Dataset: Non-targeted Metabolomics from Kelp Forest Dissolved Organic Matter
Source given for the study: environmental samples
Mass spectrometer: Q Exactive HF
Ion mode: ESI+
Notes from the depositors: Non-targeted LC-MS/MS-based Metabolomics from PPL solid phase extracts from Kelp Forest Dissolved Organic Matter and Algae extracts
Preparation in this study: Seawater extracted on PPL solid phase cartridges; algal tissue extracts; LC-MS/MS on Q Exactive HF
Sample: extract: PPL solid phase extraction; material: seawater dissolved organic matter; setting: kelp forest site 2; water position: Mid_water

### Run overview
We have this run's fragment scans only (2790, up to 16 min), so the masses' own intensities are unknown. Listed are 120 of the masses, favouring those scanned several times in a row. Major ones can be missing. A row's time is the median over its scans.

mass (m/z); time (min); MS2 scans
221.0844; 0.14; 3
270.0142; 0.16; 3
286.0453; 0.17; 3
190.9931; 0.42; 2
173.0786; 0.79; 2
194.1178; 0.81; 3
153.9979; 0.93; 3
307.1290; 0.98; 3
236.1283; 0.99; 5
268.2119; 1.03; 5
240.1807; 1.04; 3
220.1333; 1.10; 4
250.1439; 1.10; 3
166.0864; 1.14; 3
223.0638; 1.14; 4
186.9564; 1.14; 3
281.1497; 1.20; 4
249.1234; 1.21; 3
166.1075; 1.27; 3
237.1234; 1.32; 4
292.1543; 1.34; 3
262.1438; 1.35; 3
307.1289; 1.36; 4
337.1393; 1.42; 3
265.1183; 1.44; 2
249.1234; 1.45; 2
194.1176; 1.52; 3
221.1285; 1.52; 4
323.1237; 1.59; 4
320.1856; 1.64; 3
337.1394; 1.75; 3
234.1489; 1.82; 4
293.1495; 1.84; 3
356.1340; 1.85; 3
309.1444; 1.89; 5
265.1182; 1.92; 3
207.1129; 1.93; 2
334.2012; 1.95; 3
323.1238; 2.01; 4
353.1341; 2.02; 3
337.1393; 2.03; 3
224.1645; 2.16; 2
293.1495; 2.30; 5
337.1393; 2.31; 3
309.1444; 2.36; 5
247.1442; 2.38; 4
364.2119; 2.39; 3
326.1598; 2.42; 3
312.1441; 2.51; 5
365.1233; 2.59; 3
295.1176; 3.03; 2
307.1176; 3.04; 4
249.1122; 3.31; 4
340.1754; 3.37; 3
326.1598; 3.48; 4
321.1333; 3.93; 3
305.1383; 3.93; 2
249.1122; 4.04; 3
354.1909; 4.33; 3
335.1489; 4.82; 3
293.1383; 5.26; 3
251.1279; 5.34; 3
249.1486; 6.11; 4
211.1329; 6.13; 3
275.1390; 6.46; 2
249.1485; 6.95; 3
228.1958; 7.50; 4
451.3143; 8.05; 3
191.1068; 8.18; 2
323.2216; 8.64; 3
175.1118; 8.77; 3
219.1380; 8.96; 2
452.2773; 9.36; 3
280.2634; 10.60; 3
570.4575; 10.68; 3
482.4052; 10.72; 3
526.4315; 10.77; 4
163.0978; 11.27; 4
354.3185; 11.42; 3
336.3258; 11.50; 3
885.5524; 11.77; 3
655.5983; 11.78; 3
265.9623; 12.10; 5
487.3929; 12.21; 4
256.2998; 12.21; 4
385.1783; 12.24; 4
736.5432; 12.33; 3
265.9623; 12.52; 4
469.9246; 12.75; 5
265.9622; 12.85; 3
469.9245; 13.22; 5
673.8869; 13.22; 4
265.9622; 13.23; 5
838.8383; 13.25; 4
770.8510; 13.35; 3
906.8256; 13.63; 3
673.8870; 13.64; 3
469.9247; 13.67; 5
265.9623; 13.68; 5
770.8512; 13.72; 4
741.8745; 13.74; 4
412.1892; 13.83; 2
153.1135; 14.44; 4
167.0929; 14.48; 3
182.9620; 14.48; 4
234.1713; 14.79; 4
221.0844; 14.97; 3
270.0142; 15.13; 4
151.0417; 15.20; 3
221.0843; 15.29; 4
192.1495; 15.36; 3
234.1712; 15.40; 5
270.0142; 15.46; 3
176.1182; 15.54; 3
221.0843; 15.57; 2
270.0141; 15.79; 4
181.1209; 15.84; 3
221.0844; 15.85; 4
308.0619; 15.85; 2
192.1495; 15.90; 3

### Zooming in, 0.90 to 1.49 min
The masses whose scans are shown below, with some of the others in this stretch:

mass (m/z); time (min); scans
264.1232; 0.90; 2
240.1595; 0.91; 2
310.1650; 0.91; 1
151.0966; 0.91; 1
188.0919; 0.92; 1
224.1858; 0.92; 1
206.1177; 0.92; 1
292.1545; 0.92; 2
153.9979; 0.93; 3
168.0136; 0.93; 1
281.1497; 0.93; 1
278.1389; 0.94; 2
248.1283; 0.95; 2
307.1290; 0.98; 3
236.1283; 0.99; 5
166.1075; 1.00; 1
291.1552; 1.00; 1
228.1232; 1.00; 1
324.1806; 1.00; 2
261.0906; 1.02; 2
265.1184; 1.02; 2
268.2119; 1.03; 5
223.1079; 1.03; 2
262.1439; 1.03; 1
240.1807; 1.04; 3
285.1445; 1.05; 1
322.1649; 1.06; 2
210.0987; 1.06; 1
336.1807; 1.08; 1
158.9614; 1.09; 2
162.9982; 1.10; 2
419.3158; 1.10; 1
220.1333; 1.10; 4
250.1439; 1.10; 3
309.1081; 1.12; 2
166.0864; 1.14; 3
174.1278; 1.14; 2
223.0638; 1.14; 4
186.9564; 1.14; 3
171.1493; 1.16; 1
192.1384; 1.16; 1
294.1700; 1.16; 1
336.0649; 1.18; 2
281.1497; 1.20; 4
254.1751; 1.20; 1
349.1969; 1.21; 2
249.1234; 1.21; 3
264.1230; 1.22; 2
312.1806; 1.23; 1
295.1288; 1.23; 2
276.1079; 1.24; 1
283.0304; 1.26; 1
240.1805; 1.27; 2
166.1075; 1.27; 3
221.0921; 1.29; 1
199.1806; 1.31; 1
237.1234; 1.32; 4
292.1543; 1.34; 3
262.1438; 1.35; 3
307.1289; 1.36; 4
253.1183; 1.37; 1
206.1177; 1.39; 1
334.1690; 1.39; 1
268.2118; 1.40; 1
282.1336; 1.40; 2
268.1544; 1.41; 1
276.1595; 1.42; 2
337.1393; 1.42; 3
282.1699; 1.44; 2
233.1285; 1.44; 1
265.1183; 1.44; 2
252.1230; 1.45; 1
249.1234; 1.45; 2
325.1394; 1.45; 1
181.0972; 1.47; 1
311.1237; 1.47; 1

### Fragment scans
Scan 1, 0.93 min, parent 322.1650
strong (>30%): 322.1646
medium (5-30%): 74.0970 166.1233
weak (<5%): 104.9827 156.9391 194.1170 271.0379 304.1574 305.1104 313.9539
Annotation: Best ion formula, uncertain: C17H24NO5+.

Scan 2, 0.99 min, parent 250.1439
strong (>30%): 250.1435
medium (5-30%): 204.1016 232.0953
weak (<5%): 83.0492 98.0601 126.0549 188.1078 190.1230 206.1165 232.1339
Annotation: Best ion formula, uncertain: C14H20NO3+. Confidence 0.81.
Peaks:
83.0492 = C5H7O+
98.0601 = C5H8NO+
126.0549 = C6H8NO2+
188.1078 = C12H14NO+ loss of C2H6O2
190.1230 = C12H16NO+ loss of C2H4O2
204.1016 = C12H14NO2+ loss of C2H6O
232.1339 = C14H18NO2+ loss of H2O
250.1435 = precursor

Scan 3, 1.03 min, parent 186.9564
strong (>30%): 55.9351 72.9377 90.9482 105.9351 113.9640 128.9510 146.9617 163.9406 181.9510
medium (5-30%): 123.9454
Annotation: Reads as inorganic or metal-containing ion. Confidence 0.80.

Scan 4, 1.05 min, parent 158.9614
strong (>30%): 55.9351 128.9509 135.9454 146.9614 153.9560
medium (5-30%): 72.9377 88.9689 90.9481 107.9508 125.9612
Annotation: Reads as salt cluster ion. Confidence 0.80.

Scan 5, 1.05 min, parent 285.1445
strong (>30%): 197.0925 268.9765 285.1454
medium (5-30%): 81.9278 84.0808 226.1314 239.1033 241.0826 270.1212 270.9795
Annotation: Tentatively Palythene, CC=CNC1=C(OC)C(=NCC(=O)O)CC(O)(CO)C1 (C13H20N2O5, [M+H]+). Confidence 0.62. Likely class: Carboxylic acids and derivatives.
Peaks:
84.0808 = C5H10N+
197.0925 = C9H13N2O3+ loss of C4H8O2
226.1314 = C11H18N2O3+•
239.1033 = C11H15N2O4+ loss of C2H6O
241.0826 = C10H13N2O5+ loss of C3H8
270.1212 = C12H18N2O5+•
285.1454 = precursor
Possible structures for C13H20N2O5 [M+H]+ (probability):
Palythene, CC=CNC1=C(OC)C(=NCC(=O)O)CC(O)(CO)C1 (62%)
something else (38%)

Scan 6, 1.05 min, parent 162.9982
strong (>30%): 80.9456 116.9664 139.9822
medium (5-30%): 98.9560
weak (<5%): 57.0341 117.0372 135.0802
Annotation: Reads as inorganic or metal-containing ion. Confidence 0.80.

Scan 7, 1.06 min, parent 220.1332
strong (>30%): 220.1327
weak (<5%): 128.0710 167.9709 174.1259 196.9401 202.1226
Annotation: C13H18NO2+; most likely C13H17NO2 as [M+H]+. No structure assigned.

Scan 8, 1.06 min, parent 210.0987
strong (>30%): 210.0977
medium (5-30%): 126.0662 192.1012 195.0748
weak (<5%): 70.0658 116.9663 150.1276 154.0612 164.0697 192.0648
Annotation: C8H12N5O2+; most likely C8H11N5O2 as [M+H]+. No structure assigned. Confidence 0.94. Likely class: Imidazopyrimidines.
Peaks:
70.0658 = C4H8N+
126.0662 = C5H8N3O+ loss of C3H4N2O
154.0612 = C6H8N3O2+ loss of C2H4N2
164.0697 = C7H8N4O+•
192.0648 = C8H8N4O2+•
195.0748 = C7H9N5O2+•
210.0977 = precursor
Possible structures for C8H11N5O2 [M+H]+ (probability):
8-hydroxy-6-imino-1,3,9-trimethylpurin-2-one, Cn1c(=N)c2nc(O)n(C)c2n(C)c1=O (8%)
2-amino-6-methoxy-7,9-dimethylpurin-8-one, COc1nc(N)nc2c1n(C)c(=O)n2C (6%)
8-Aminocaffeine, Cn1c(=O)c2c(nc(N)n2C)n(C)c1=O (4%)
Cn1c(=O)c2c(nc(O)n2C)n(C)c1=N (in silico) (3%)
something else (79%)

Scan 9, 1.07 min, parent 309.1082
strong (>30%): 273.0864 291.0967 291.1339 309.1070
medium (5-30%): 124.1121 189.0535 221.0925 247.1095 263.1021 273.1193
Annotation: Fragments with one fitting formula: 124.1121 C8H14N+. No formula scored well. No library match.

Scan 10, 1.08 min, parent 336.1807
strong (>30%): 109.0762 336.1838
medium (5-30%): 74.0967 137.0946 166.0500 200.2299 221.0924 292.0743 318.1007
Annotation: Fragments with one fitting formula: 166.0500 C8H8NO3+, 109.0762 C6H9N2+, 74.0967 C4H12N+. No formula scored well. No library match.

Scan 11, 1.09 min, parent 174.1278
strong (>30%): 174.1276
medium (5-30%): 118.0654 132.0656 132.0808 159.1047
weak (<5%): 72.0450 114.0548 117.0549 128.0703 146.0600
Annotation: Composition C12H16N+; not identified further. A better scan would help confirm this. Confidence 0.94.
Peaks:
118.0654 = C8H8N+ loss of C4H8
132.0808 = C9H10N+ loss of C3H6
159.1047 = C11H13N+•
174.1276 = precursor
Possible structures for C12H15N [M+H]+ (probability):
2,2,4-Trimethyl-1,2-dihydroquinoline, CC1=CC(C)(C)Nc2ccccc21 (9%)
3-(2-methylpropyl)-1H-indole, CC(C)Cc1c[nH]c2ccccc12 (3%)
3-butyl-1H-indole, CCCCc1c[nH]c2ccccc12 (3%)
something else (85%)

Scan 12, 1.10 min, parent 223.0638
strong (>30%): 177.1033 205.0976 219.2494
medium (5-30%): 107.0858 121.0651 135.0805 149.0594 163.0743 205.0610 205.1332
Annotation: Fragments with one fitting formula: 135.0805 C9H11O+, 121.0651 C8H9O+, 107.0858 C8H11+. No formula scored well. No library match.

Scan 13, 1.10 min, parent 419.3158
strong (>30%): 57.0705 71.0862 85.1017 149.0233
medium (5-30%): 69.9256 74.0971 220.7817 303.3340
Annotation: C26H43O4+; most likely C26H42O4 as [M+H]+. No structure assigned. Confidence 0.97. Likely class: Benzene and substituted derivatives.
Peaks:
57.0705 = C4H9+
71.0862 = C5H11+
85.1017 = C6H13+
149.0233 = C8H5O3+

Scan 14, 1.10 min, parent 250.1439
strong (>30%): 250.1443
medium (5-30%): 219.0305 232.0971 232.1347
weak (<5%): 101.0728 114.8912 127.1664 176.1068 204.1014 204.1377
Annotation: Best ion formula, uncertain: C14H20NO3+.

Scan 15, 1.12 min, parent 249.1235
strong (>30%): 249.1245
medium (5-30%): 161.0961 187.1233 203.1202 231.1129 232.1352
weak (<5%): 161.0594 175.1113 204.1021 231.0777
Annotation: Best ion formula, uncertain: C13H17N2O3+. Confidence 0.89.
Peaks:
161.0594 = C10H9O2+ loss of C3H8N2O
161.0961 = C11H13O+ loss of C2H4N2O2
175.1113 = C12H15O+ loss of CH2N2O2
187.1233 = C12H15N2+ loss of CH2O3
204.1021 = C12H14NO2+ loss of CH3NO
231.1129 = C13H15N2O2+ loss of H2O
249.1245 = precursor
Possible structures for C13H18N2O4 [M+H-H2O]+ (probability):
jenamidine B, CC(=CC(C)O)C1=CC(=O)N2CCCC(=O)C2(O)N1 (14%)
something else (86%)

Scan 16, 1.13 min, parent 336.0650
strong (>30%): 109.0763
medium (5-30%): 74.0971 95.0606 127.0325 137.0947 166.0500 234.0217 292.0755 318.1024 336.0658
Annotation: Best ion formula, uncertain: C14H14N3O5S+. Confidence 0.53.
Peaks:
95.0606 = C5H7N2+
109.0763 = C6H9N2+
127.0325 = C5H7N2S+
166.0500 = C8H8NO3+
234.0217 = C11H8NO3S+
292.0755 = C13H14N3O3S+ loss of CO2
336.0658 = precursor

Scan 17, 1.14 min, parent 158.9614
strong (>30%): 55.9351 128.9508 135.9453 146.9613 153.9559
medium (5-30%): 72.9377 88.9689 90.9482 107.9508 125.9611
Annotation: Reads as salt cluster ion. Confidence 0.80.

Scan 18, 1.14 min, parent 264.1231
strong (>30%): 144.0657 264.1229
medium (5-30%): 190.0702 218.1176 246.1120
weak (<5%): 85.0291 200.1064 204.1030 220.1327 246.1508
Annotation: C14H18NO4+; most likely C14H17NO4 as [M+H]+. No structure assigned. Confidence 0.76.
Peaks:
85.0291 = C4H5O2+
144.0657 = C6H10NO3+
204.1030 = C12H14NO2+ loss of C2H4O2
218.1176 = C13H16NO2+ loss of CH2O2
264.1229 = precursor
Possible structures for C14H17NO4 [M+H]+ (probability):
2-morpholin-4-yl-4-oxo-4-phenylbutanoic acid, O=C(CC(C(=O)O)N1CCOCC1)c1ccccc1 (31%)
something else (69%)

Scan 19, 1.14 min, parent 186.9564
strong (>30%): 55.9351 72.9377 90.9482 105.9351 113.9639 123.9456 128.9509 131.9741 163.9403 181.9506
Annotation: Reads as inorganic or metal-containing ion. Confidence 0.80.

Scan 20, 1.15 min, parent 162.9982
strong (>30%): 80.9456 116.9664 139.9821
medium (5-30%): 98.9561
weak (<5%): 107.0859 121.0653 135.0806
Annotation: Reads as inorganic or metal-containing ion. Confidence 0.80.

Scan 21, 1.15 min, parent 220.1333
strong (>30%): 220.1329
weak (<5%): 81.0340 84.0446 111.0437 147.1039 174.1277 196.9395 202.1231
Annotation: C13H18NO2+; most likely C13H17NO2 as [M+H]+. No structure assigned. Confidence 0.73.
Peaks:
81.0340 = C5H5O+
84.0446 = C4H6NO+
111.0437 = C6H7O2+
147.1039 = C10H13N+•
174.1277 = C12H16N+ loss of CH2O2
202.1231 = C13H16NO+ loss of H2O
220.1329 = precursor

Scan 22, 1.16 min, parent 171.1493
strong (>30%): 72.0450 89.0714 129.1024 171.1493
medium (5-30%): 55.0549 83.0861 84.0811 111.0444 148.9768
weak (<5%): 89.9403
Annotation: C9H19N2O+; most likely C9H18N2O as [M+H]+. No structure assigned. Confidence 0.88.
Peaks:
55.0549 = C4H7+
72.0450 = C3H6NO+ loss of C6H13N
83.0861 = C6H11+ loss of C3H8N2O
84.0811 = C5H10N+ loss of C4H9NO
89.0714 = C3H9N2O+ loss of C6H10
129.1024 = C6H13N2O+ loss of C3H6
171.1493 = precursor
Possible structures for C9H18N2O [M+H]+ (probability):
3-Cyclohexyl-1,1-dimethylurea, CN(C)C(=O)NC1CCCCC1 (14%)
something else (86%)

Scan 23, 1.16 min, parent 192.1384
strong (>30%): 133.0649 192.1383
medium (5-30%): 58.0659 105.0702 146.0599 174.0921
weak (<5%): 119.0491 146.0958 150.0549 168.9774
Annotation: Composition C12H18NO+; not identified further. Confidence 0.91.
Peaks:
58.0659 = C3H8N+
105.0702 = C8H9+ loss of C4H9NO
119.0491 = C8H7O+ loss of C4H11N
133.0649 = C9H9O+ loss of C3H9N
146.0958 = C10H12N+ loss of C2H6O
192.1383 = precursor

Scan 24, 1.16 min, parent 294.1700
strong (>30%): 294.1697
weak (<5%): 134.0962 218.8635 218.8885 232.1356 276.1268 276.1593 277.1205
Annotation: Best ion formula, uncertain: C16H24NO4+.

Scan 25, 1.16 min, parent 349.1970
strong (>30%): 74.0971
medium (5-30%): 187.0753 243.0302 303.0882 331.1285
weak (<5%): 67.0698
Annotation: Best ion formula, uncertain: C15H29N2O7+. Another ion of the same compound would help confirm this. Confidence 0.76.
Peaks:
74.0971 = C4H12N+
187.0753 = C12H11O2+

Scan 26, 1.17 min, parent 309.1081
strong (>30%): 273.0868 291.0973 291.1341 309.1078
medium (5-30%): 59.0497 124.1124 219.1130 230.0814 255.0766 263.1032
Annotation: C14H17N2O6+; most likely C14H16N2O6 as [M+H]+. No structure assigned.

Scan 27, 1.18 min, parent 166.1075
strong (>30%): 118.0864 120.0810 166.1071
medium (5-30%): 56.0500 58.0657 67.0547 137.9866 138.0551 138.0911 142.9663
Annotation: Composition C6H16NO4+; not identified further.

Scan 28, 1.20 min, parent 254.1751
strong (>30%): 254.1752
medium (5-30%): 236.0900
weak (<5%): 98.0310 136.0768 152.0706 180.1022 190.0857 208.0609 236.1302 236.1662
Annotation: C14H24NO3+; most likely C14H23NO3 as [M+H]+. No structure assigned.

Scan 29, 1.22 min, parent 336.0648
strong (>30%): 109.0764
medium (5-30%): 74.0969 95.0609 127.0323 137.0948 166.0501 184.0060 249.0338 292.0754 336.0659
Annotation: Best ion formula, uncertain: C14H14N3O5S+. Confidence 0.53.
Peaks:
95.0609 = C5H7N2+
109.0764 = C6H9N2+
127.0323 = C5H7N2S+
166.0501 = C8H8NO3+
184.0060 = C7H6NO3S+
249.0338 = C11H9N2O3S+ loss of C3H5NO2
292.0754 = C13H14N3O3S+ loss of CO2
336.0659 = precursor

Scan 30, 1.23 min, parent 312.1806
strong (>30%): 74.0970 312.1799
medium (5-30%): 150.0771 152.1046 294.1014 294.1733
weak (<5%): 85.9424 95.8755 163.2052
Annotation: Best ion formula, uncertain: C16H26NO5+. Confidence 0.68.
Peaks:
74.0970 = C4H12N+
150.0771 = C5H12NO4+
312.1799 = precursor
Possible structures for C16H25NO5 [M+H]+ (probability):
CCCCN1C(CO)C(O)C(O)C1c1ccc(OC)c(O)c1 (8%)
CCC1C(=O)NC2(C(O)C(C=O)CCCC=O)C(C)OC12C (3%)
something else (89%)

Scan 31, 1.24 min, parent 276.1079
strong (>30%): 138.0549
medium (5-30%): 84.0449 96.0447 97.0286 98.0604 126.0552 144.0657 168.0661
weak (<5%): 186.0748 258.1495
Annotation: Composition C11H18NO7+; not identified further. Confidence 1.00. Likely class: Organooxygen compounds.
Peaks:
84.0449 = C4H6NO+
96.0447 = C5H6NO+
97.0286 = C5H5O2+
98.0604 = C5H8NO+
126.0552 = C6H8NO2+
138.0549 = C7H8NO2+
144.0657 = C6H10NO3+
168.0661 = C8H10NO3+

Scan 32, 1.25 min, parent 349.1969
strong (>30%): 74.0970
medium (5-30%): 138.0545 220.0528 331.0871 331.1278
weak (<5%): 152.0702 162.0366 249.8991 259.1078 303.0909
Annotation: Best ion formula, uncertain: C15H29N2O7+. Another ion of the same compound would help confirm this. Confidence 0.74.
Peaks:
74.0970 = C4H12N+
138.0545 = C7H8NO2+
152.0702 = C8H10NO2+

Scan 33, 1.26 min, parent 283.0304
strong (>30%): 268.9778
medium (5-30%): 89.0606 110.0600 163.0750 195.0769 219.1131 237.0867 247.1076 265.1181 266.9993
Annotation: Reads as inorganic or metal-containing ion. A better scan would help confirm this. Confidence 0.78.

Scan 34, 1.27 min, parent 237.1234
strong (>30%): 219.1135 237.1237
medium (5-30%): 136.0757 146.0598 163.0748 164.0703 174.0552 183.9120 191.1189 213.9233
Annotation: Composition C12H17N2O3+; not identified further. Confidence 0.98.
Peaks:
136.0757 = C8H10NO+
146.0598 = C9H8NO+ loss of C3H9NO2
164.0703 = C9H10NO2+ loss of C3H7NO
174.0552 = C10H8NO2+
191.1189 = C11H15N2O+ loss of CH2O2
219.1135 = C12H15N2O2+ loss of H2O
237.1237 = precursor

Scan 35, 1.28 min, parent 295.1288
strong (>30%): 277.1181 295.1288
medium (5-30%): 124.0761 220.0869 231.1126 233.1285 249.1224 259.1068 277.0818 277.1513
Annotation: Composition C14H19N2O5+; not identified further. Confidence 1.00.
Peaks:
124.0761 = C7H10NO+
231.1126 = C13H15N2O2+ loss of CH2O2 + H2O
233.1285 = C13H17N2O2+ loss of CH2O3
277.1181 = C14H17N2O4+ loss of H2O
295.1288 = precursor

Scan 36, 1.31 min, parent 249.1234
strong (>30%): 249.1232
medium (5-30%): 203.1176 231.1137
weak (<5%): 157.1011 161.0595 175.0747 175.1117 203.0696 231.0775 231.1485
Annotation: Composition C13H17N2O3+; not identified further. Confidence 1.00.
Peaks:
157.1011 = C12H13+ loss of CH4N2O3
161.0595 = C10H9O2+ loss of C3H8N2O
175.1117 = C12H15O+ loss of CH2N2O2
203.1176 = C12H15N2O+ loss of CH2O2
231.1137 = C13H15N2O2+ loss of H2O
249.1232 = precursor

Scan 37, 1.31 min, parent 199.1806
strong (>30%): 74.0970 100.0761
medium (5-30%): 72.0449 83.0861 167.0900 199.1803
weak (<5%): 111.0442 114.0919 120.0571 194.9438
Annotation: C11H23N2O+; most likely C11H22N2O as [M+H]+. No structure assigned. Confidence 0.93. Likely class: Organic carbonic acids and derivatives.
Peaks:
72.0449 = C3H6NO+
74.0970 = C4H12N+
83.0861 = C6H11+
100.0761 = C5H10NO+ loss of C6H13N
114.0919 = C6H12NO+ loss of C5H11N
199.1803 = precursor
Possible structures for C11H22N2O [M+H]+ (probability):
3-cyclohexyl-1,1-diethylurea, CCN(CC)C(=O)NC1CCCCC1 (20%)
something else (80%)

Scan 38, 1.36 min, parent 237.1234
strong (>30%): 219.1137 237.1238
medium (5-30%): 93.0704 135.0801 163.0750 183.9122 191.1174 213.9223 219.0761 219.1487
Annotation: Composition C12H17N2O3+; not identified further. Confidence 0.97.
Peaks:
93.0704 = C7H9+
135.0801 = C9H11O+
163.0750 = C10H11O2+ loss of C2H6N2O
191.1174 = C11H15N2O+ loss of CH2O2
219.1137 = C12H15N2O2+ loss of H2O
237.1238 = precursor

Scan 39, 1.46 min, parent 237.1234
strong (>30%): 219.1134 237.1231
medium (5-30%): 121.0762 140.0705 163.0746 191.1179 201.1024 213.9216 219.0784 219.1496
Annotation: Composition C12H17N2O3+; not identified further. Confidence 0.99.
Peaks:
121.0762 = C7H9N2+
140.0705 = C7H10NO2+ loss of C5H7NO
191.1179 = C11H15N2O+ loss of CH2O2
201.1024 = C12H13N2O+ loss of 2 H2O
219.1134 = C12H15N2O2+ loss of H2O
237.1231 = precursor

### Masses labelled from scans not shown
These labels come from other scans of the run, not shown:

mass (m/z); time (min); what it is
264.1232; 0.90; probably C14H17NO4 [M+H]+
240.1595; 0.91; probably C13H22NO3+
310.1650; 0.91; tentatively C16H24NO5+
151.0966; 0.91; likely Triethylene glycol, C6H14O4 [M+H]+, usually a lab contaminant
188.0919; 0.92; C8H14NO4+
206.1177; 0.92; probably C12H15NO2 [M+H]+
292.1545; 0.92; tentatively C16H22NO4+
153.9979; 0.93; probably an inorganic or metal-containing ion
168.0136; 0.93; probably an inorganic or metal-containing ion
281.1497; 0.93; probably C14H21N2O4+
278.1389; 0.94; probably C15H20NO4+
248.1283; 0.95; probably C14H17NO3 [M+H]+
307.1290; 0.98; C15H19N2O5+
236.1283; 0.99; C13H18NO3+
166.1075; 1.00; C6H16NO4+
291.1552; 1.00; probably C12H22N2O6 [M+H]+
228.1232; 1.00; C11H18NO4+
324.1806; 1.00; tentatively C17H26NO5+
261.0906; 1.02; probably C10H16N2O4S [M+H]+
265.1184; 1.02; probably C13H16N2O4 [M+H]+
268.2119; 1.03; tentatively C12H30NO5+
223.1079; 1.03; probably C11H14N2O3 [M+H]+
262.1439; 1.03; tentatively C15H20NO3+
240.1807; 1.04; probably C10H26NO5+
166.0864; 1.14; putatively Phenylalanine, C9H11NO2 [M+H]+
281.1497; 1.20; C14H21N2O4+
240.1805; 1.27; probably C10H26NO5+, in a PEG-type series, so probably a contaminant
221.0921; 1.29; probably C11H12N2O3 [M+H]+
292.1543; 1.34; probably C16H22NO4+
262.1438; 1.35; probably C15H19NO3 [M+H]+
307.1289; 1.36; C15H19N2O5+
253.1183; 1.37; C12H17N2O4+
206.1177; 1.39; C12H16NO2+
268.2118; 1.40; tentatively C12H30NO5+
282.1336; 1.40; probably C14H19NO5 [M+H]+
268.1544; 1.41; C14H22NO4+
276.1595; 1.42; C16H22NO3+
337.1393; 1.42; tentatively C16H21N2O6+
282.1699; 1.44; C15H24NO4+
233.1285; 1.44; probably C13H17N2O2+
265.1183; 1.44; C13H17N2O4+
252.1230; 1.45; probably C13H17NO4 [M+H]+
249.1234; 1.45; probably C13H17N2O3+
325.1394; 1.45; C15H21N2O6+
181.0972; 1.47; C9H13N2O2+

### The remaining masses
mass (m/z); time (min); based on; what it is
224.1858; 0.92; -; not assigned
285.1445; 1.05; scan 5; tentatively Palythene, C13H20N2O5 [M+H]+
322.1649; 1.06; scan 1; tentatively C17H24NO5+
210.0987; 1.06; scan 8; probably C8H11N5O2 [M+H]+
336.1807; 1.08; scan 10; not assigned
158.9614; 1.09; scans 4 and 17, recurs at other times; probably a salt cluster ion (perhaps background, or a peak's tail)
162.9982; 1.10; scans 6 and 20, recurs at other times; probably an inorganic or metal-containing ion (perhaps background, or a peak's tail)
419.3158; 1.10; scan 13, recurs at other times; probably C26H42O4 [M+H]+ (perhaps background, or a peak's tail)
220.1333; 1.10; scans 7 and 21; probably C13H17NO2 [M+H]+
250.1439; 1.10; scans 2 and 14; tentatively C14H20NO3+
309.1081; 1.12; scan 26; probably C14H16N2O6 [M+H]+
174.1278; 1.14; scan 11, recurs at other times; probably C12H16N+ (perhaps background, or a peak's tail)
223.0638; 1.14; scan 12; not assigned
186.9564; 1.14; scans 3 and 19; probably an inorganic or metal-containing ion
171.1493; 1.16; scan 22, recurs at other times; probably C9H18N2O [M+H]+ (perhaps background, or a peak's tail)
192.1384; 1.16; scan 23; C12H18NO+
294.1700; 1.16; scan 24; tentatively C16H24NO4+
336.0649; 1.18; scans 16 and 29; tentatively C14H14N3O5S+
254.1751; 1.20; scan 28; probably C14H23NO3 [M+H]+
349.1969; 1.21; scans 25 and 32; tentatively C15H29N2O7+
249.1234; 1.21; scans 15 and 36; tentatively C13H17N2O3+
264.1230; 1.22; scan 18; probably C14H17NO4 [M+H]+
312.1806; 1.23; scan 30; tentatively C16H26NO5+
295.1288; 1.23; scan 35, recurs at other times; C14H19N2O5+ (perhaps background, or a peak's tail)
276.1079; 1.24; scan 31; C11H18NO7+
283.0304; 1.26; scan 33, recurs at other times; probably an inorganic or metal-containing ion (perhaps background, or a peak's tail)
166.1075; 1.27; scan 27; probably C6H16NO4+
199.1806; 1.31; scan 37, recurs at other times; probably C11H22N2O [M+H]+ (perhaps background, or a peak's tail)
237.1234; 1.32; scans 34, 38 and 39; C12H17N2O3+
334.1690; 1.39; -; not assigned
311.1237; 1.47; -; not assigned